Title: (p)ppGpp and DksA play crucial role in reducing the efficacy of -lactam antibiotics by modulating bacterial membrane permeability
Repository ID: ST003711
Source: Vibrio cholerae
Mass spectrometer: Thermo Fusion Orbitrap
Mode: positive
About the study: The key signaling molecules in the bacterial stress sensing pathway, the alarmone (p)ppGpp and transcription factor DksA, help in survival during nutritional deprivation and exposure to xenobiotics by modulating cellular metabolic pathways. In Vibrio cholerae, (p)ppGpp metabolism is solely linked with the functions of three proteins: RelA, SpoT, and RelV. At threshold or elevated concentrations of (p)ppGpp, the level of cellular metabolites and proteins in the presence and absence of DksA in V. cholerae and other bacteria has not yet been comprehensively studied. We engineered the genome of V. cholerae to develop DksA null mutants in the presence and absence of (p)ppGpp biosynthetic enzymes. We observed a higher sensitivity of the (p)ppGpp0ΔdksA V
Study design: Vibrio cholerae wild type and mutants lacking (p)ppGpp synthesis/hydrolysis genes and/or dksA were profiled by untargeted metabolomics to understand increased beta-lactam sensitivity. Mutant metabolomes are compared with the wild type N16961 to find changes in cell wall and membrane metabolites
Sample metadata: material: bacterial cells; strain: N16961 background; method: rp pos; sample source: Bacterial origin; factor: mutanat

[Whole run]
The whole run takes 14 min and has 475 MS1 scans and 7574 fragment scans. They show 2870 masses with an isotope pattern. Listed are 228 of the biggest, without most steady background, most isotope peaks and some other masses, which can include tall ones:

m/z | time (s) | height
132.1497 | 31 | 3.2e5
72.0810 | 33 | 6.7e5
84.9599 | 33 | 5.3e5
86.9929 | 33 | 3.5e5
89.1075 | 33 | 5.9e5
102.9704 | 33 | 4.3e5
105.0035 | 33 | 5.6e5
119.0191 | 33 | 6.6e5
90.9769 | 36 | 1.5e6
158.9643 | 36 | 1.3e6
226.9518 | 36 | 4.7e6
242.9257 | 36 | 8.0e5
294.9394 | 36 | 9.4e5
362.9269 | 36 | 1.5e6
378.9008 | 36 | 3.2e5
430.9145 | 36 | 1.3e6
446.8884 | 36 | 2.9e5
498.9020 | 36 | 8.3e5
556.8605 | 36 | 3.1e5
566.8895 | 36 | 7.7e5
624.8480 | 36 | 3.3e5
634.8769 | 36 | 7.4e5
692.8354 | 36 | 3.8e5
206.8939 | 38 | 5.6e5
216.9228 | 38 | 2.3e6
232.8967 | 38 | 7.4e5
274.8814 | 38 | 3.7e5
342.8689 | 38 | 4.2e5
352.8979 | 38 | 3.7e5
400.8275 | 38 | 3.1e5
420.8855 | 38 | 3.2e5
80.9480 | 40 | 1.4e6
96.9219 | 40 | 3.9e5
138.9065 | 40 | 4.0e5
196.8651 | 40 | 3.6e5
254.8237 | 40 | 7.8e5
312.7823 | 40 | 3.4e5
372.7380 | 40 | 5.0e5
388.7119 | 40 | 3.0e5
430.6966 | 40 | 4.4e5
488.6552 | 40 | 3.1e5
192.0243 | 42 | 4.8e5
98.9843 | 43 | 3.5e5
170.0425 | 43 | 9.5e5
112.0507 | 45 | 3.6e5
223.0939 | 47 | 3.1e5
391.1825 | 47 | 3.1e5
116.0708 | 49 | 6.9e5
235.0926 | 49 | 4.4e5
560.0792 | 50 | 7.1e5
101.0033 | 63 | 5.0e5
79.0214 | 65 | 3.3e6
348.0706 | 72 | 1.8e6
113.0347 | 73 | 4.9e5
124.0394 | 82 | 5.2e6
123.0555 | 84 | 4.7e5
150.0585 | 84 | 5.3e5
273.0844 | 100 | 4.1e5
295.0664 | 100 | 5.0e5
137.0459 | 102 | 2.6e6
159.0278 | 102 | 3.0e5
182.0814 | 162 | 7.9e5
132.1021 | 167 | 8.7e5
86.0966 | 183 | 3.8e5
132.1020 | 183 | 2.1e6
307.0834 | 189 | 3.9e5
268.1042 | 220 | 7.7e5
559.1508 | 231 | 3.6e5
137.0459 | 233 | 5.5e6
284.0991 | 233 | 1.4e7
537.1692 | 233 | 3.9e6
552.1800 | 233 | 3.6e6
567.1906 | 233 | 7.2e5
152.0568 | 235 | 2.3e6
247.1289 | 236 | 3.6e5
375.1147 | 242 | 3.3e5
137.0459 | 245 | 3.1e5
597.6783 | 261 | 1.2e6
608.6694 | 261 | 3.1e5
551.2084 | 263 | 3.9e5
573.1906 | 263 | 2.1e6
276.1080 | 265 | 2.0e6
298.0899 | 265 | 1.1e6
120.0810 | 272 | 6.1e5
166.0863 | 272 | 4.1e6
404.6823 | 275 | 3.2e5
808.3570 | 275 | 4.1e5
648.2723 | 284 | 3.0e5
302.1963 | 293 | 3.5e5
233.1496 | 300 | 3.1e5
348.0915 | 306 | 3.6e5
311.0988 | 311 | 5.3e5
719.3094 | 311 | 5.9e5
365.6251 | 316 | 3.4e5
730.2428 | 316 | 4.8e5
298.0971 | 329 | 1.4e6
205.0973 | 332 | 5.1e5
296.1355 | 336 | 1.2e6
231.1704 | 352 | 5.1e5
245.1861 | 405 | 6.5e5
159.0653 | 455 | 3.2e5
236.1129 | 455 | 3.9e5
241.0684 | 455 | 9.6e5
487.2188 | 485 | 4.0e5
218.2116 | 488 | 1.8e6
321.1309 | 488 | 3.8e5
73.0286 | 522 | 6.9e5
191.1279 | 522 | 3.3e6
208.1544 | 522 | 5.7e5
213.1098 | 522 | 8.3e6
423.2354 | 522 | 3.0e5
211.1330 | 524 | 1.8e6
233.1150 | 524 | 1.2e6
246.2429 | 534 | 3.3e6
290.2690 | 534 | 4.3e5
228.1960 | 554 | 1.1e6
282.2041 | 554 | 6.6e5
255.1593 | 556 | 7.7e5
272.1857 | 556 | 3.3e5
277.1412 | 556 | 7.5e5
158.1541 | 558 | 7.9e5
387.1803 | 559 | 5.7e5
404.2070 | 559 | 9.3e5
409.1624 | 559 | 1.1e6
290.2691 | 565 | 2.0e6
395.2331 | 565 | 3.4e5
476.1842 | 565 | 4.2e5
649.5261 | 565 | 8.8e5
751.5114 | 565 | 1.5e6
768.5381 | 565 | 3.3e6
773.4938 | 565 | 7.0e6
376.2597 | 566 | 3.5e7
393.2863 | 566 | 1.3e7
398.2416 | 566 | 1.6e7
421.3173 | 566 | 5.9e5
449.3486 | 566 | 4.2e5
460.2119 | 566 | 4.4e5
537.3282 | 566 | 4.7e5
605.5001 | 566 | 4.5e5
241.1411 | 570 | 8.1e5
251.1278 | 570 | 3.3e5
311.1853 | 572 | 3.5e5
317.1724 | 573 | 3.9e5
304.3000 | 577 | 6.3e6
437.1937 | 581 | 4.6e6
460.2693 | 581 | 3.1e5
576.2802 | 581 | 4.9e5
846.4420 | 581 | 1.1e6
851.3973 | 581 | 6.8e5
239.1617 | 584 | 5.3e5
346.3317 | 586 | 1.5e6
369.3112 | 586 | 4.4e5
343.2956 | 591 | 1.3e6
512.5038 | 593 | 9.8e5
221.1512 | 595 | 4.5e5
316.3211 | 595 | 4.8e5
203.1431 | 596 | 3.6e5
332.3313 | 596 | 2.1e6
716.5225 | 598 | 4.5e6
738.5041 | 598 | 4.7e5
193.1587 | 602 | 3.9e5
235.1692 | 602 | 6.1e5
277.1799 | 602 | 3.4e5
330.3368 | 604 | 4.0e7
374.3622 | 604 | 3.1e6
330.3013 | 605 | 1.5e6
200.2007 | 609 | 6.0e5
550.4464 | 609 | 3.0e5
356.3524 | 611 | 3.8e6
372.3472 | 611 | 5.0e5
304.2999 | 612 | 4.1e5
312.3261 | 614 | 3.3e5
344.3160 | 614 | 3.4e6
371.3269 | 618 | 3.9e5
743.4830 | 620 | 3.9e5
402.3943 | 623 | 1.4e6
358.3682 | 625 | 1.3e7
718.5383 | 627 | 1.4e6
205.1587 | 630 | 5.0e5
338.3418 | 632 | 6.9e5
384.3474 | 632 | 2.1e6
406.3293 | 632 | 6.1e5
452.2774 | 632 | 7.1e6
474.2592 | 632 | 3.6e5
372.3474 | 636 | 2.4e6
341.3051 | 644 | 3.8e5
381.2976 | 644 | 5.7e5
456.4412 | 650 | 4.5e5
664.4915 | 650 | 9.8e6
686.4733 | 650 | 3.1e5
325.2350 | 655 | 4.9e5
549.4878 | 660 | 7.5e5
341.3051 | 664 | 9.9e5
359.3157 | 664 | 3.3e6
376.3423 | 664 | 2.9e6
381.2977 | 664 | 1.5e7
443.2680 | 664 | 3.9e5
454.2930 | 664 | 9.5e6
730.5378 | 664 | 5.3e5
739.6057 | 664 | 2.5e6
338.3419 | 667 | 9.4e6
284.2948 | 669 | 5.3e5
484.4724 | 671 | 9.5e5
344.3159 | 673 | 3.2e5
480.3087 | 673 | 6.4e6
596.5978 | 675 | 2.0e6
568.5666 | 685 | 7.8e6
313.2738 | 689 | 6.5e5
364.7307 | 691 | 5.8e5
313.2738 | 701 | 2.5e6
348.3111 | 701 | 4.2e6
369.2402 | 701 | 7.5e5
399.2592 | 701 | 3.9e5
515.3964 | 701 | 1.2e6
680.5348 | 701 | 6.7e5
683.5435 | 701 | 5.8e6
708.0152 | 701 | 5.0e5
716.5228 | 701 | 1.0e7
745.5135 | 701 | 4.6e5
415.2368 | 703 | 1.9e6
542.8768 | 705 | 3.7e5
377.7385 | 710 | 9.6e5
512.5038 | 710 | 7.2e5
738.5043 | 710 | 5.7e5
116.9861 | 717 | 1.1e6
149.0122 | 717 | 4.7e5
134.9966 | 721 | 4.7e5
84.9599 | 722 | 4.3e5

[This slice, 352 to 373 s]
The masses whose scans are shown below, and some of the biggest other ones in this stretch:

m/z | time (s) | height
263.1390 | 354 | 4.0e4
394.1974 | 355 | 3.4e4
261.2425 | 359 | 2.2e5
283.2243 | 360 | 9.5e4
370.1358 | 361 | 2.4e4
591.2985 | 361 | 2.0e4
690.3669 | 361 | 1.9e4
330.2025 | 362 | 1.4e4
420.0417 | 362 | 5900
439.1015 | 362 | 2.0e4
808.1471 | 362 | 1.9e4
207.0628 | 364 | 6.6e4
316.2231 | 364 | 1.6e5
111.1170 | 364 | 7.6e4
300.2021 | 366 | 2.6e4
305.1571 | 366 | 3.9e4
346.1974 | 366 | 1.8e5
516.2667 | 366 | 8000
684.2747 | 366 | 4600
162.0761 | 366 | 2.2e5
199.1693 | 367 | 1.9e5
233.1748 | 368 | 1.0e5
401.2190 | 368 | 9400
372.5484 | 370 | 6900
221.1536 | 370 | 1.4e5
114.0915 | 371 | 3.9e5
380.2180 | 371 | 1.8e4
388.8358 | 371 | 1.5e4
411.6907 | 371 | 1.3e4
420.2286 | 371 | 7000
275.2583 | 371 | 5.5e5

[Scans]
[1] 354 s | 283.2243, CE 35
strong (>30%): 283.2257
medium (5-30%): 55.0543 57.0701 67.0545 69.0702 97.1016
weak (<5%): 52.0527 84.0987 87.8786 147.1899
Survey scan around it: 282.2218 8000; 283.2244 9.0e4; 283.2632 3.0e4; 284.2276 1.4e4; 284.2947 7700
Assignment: Likely formula C15H32O3 ([M+Na]+, ion C15H32NaO3+). Estimated probability 0.90. Class: Organooxygen compounds. This ion alone may not settle the call.

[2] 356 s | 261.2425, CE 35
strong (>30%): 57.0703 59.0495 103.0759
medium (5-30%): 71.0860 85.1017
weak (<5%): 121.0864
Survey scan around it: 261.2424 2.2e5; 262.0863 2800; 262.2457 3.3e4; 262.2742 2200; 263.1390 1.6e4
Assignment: Likely formula C15H32O3 ([M+H]+, ion C15H33O3+). Estimated probability 0.96. Class: Organooxygen compounds.
Structure candidates for C15H32O3 [M+H]+, most likely first: 1-[2-(2-methoxyethoxy)ethoxy]decane, CCCCCCCCCCOCCOCCOC (45%) | something else (55%)

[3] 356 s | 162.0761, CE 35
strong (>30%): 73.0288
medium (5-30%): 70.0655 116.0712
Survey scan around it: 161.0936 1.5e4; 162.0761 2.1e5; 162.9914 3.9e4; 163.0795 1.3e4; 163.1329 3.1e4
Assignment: The ion is C6H12NO4+. Estimated probability 0.99.

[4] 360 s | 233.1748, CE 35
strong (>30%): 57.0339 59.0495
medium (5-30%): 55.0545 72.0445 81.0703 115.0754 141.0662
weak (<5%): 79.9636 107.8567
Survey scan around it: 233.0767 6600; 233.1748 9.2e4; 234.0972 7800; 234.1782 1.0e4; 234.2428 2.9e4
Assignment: The ion is C12H25O4+. Estimated probability 0.98.
Structure candidates, most likely first: C=CCOCC(C)OCC(C)OCC(C)O as [M+H]+ (5%) | Tetrapropylene glycol, CC(O)COC(C)COC(C)COC(C)CO as [M+H-H2O]+ (5%) | something else (90%)

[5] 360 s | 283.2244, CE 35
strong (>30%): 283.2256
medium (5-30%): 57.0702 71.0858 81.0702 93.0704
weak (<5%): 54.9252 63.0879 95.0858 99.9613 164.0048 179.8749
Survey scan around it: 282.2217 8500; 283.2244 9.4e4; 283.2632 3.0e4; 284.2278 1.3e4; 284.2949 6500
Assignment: Likely formula C15H32O3 ([M+Na]+, ion C15H32NaO3+). Estimated probability 0.90. Class: Organooxygen compounds. This ion alone may not settle the call.

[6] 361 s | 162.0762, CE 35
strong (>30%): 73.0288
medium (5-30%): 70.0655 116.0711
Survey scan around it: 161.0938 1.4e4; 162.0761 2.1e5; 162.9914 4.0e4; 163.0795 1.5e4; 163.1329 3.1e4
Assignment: The ion is C6H12NO4+. Estimated probability 0.99.

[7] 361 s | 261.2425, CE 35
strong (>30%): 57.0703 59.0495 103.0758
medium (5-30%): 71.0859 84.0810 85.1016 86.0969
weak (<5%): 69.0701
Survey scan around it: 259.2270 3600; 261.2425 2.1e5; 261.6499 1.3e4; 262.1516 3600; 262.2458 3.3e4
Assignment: Best formula C15H32O3 as [M+H]+; not identified further.

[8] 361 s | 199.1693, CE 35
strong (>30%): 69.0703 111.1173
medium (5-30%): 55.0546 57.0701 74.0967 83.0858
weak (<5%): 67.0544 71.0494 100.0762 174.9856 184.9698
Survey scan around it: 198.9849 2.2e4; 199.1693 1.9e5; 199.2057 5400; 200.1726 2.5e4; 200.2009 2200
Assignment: The ion is C12H23O2+. Estimated probability 1.00.

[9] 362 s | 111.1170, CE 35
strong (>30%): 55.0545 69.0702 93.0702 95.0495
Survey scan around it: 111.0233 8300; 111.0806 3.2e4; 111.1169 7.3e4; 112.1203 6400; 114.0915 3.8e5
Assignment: The ion is C8H15+. Estimated probability 1.00.

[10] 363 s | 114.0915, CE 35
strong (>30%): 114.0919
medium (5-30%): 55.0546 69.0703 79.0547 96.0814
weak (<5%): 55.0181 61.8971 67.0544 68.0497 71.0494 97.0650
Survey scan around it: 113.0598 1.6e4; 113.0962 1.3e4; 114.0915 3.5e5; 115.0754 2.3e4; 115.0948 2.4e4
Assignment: The ion is C6H12NO+. Estimated probability 1.00.

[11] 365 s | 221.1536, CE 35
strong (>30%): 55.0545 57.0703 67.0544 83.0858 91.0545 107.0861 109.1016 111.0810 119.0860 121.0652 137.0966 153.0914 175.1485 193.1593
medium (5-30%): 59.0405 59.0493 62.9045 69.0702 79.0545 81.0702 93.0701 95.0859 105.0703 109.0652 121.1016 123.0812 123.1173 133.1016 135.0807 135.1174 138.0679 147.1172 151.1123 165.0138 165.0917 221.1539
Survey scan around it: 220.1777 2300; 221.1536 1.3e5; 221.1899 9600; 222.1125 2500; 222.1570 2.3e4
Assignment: The ion is C14H21O2+. Estimated probability 1.00.

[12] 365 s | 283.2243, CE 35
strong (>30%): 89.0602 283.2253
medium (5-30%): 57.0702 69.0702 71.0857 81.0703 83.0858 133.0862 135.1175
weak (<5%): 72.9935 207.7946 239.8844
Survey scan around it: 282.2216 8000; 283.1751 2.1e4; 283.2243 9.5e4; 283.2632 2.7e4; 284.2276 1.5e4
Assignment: Likely formula C15H32O3 ([M+Na]+, ion C15H32NaO3+). Estimated probability 0.90. Class: Organooxygen compounds. This ion alone may not settle the call.

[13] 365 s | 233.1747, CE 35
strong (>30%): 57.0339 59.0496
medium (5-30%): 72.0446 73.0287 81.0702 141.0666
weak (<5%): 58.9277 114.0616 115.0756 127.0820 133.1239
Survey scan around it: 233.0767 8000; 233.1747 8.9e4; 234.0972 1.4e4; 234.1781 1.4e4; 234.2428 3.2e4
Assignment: The ion is C12H25O4+. Estimated probability 0.98.
Structure candidates, most likely first: C=CCOCC(C)OCC(C)OCC(C)O as [M+H]+ (5%) | Tetrapropylene glycol, CC(O)COC(C)COC(C)COC(C)CO as [M+H-H2O]+ (5%) | something else (90%)

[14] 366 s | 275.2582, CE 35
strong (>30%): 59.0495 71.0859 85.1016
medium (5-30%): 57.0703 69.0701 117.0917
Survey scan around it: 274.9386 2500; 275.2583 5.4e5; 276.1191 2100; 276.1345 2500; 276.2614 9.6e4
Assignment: Likely formula C16H34O3 ([M+H]+, ion C16H35O3+). Estimated probability 0.99.
Structure candidates for C16H34O3 [M+H]+, most likely first: 1-(1-decoxypropan-2-yloxy)propan-2-ol, CCCCCCCCCCOCC(C)OCC(C)O (11%) | CC(C)CCCC(C)CCOCC(C)OCC(C)O (in silico) (8%) | something else (81%)

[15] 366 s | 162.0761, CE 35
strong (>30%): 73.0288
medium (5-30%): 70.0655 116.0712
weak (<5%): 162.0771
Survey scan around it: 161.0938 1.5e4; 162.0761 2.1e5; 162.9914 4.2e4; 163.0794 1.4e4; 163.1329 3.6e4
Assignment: The ion is C6H12NO4+. Estimated probability 0.99.

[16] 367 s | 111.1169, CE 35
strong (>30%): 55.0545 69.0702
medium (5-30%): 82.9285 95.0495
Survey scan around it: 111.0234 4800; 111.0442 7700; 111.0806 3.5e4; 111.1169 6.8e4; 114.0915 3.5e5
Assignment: The ion is C8H15+. Estimated probability 1.00.

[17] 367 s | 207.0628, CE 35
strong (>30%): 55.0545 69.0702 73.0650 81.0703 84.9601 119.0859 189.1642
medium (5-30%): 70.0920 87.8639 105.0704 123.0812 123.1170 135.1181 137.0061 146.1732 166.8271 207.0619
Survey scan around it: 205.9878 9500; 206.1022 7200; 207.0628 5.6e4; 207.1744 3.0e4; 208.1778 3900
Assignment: The ion is C9H12NaO4+. This ion alone may not settle the call. Estimated probability 0.98.

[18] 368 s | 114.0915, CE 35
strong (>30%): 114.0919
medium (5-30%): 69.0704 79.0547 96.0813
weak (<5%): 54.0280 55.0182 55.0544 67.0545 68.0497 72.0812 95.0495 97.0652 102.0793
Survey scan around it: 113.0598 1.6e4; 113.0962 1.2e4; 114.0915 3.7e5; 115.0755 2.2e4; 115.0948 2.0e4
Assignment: The ion is C6H12NO+. Estimated probability 1.00.

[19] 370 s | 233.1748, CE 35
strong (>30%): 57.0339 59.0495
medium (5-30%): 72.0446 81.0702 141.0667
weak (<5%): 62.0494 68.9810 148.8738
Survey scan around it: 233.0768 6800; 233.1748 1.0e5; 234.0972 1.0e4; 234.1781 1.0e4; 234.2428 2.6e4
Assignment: The ion is C12H25O4+. Estimated probability 0.98.
Structure candidates, most likely first: C=CCOCC(C)OCC(C)OCC(C)O as [M+H]+ (5%) | Tetrapropylene glycol, CC(O)COC(C)COC(C)COC(C)CO as [M+H-H2O]+ (5%) | something else (90%)

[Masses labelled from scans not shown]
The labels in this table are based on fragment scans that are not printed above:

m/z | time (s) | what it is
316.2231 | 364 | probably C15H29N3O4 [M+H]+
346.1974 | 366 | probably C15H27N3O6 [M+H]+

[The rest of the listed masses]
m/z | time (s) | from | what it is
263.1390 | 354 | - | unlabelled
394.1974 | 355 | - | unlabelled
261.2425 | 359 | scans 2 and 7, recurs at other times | probably C15H32O3 [M+H]+ (perhaps background, or a peak's tail)
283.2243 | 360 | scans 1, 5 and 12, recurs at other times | probably C15H32O3 [M+Na]+ (perhaps background, or a peak's tail)
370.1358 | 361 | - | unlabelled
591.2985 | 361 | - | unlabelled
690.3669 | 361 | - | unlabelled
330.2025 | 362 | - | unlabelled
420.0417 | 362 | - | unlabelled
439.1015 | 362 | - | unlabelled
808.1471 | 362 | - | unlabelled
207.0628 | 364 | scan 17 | probably C9H12NaO4+
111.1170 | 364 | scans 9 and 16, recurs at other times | C8H15+ (perhaps background, or a peak's tail)
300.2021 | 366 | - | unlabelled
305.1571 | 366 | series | likely an ethoxylated polymer, in a series 44.026 Da apart in neutral mass
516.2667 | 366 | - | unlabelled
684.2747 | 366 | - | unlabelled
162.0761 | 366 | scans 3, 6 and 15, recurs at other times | C6H12NO4+ (perhaps background, or a peak's tail)
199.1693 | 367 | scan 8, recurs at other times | C12H23O2+ (perhaps background, or a peak's tail)
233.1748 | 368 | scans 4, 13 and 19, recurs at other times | C12H25O4+ (perhaps background, or a peak's tail)
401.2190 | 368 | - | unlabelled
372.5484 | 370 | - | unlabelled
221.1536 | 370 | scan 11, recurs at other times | C14H21O2+ (perhaps background, or a peak's tail)
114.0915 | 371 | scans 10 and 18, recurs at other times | C6H12NO+ (perhaps background, or a peak's tail)
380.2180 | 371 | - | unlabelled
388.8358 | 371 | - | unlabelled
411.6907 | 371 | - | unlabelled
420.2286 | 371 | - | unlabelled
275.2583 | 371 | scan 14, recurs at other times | probably C16H34O3 [M+H]+ (perhaps background, or a peak's tail)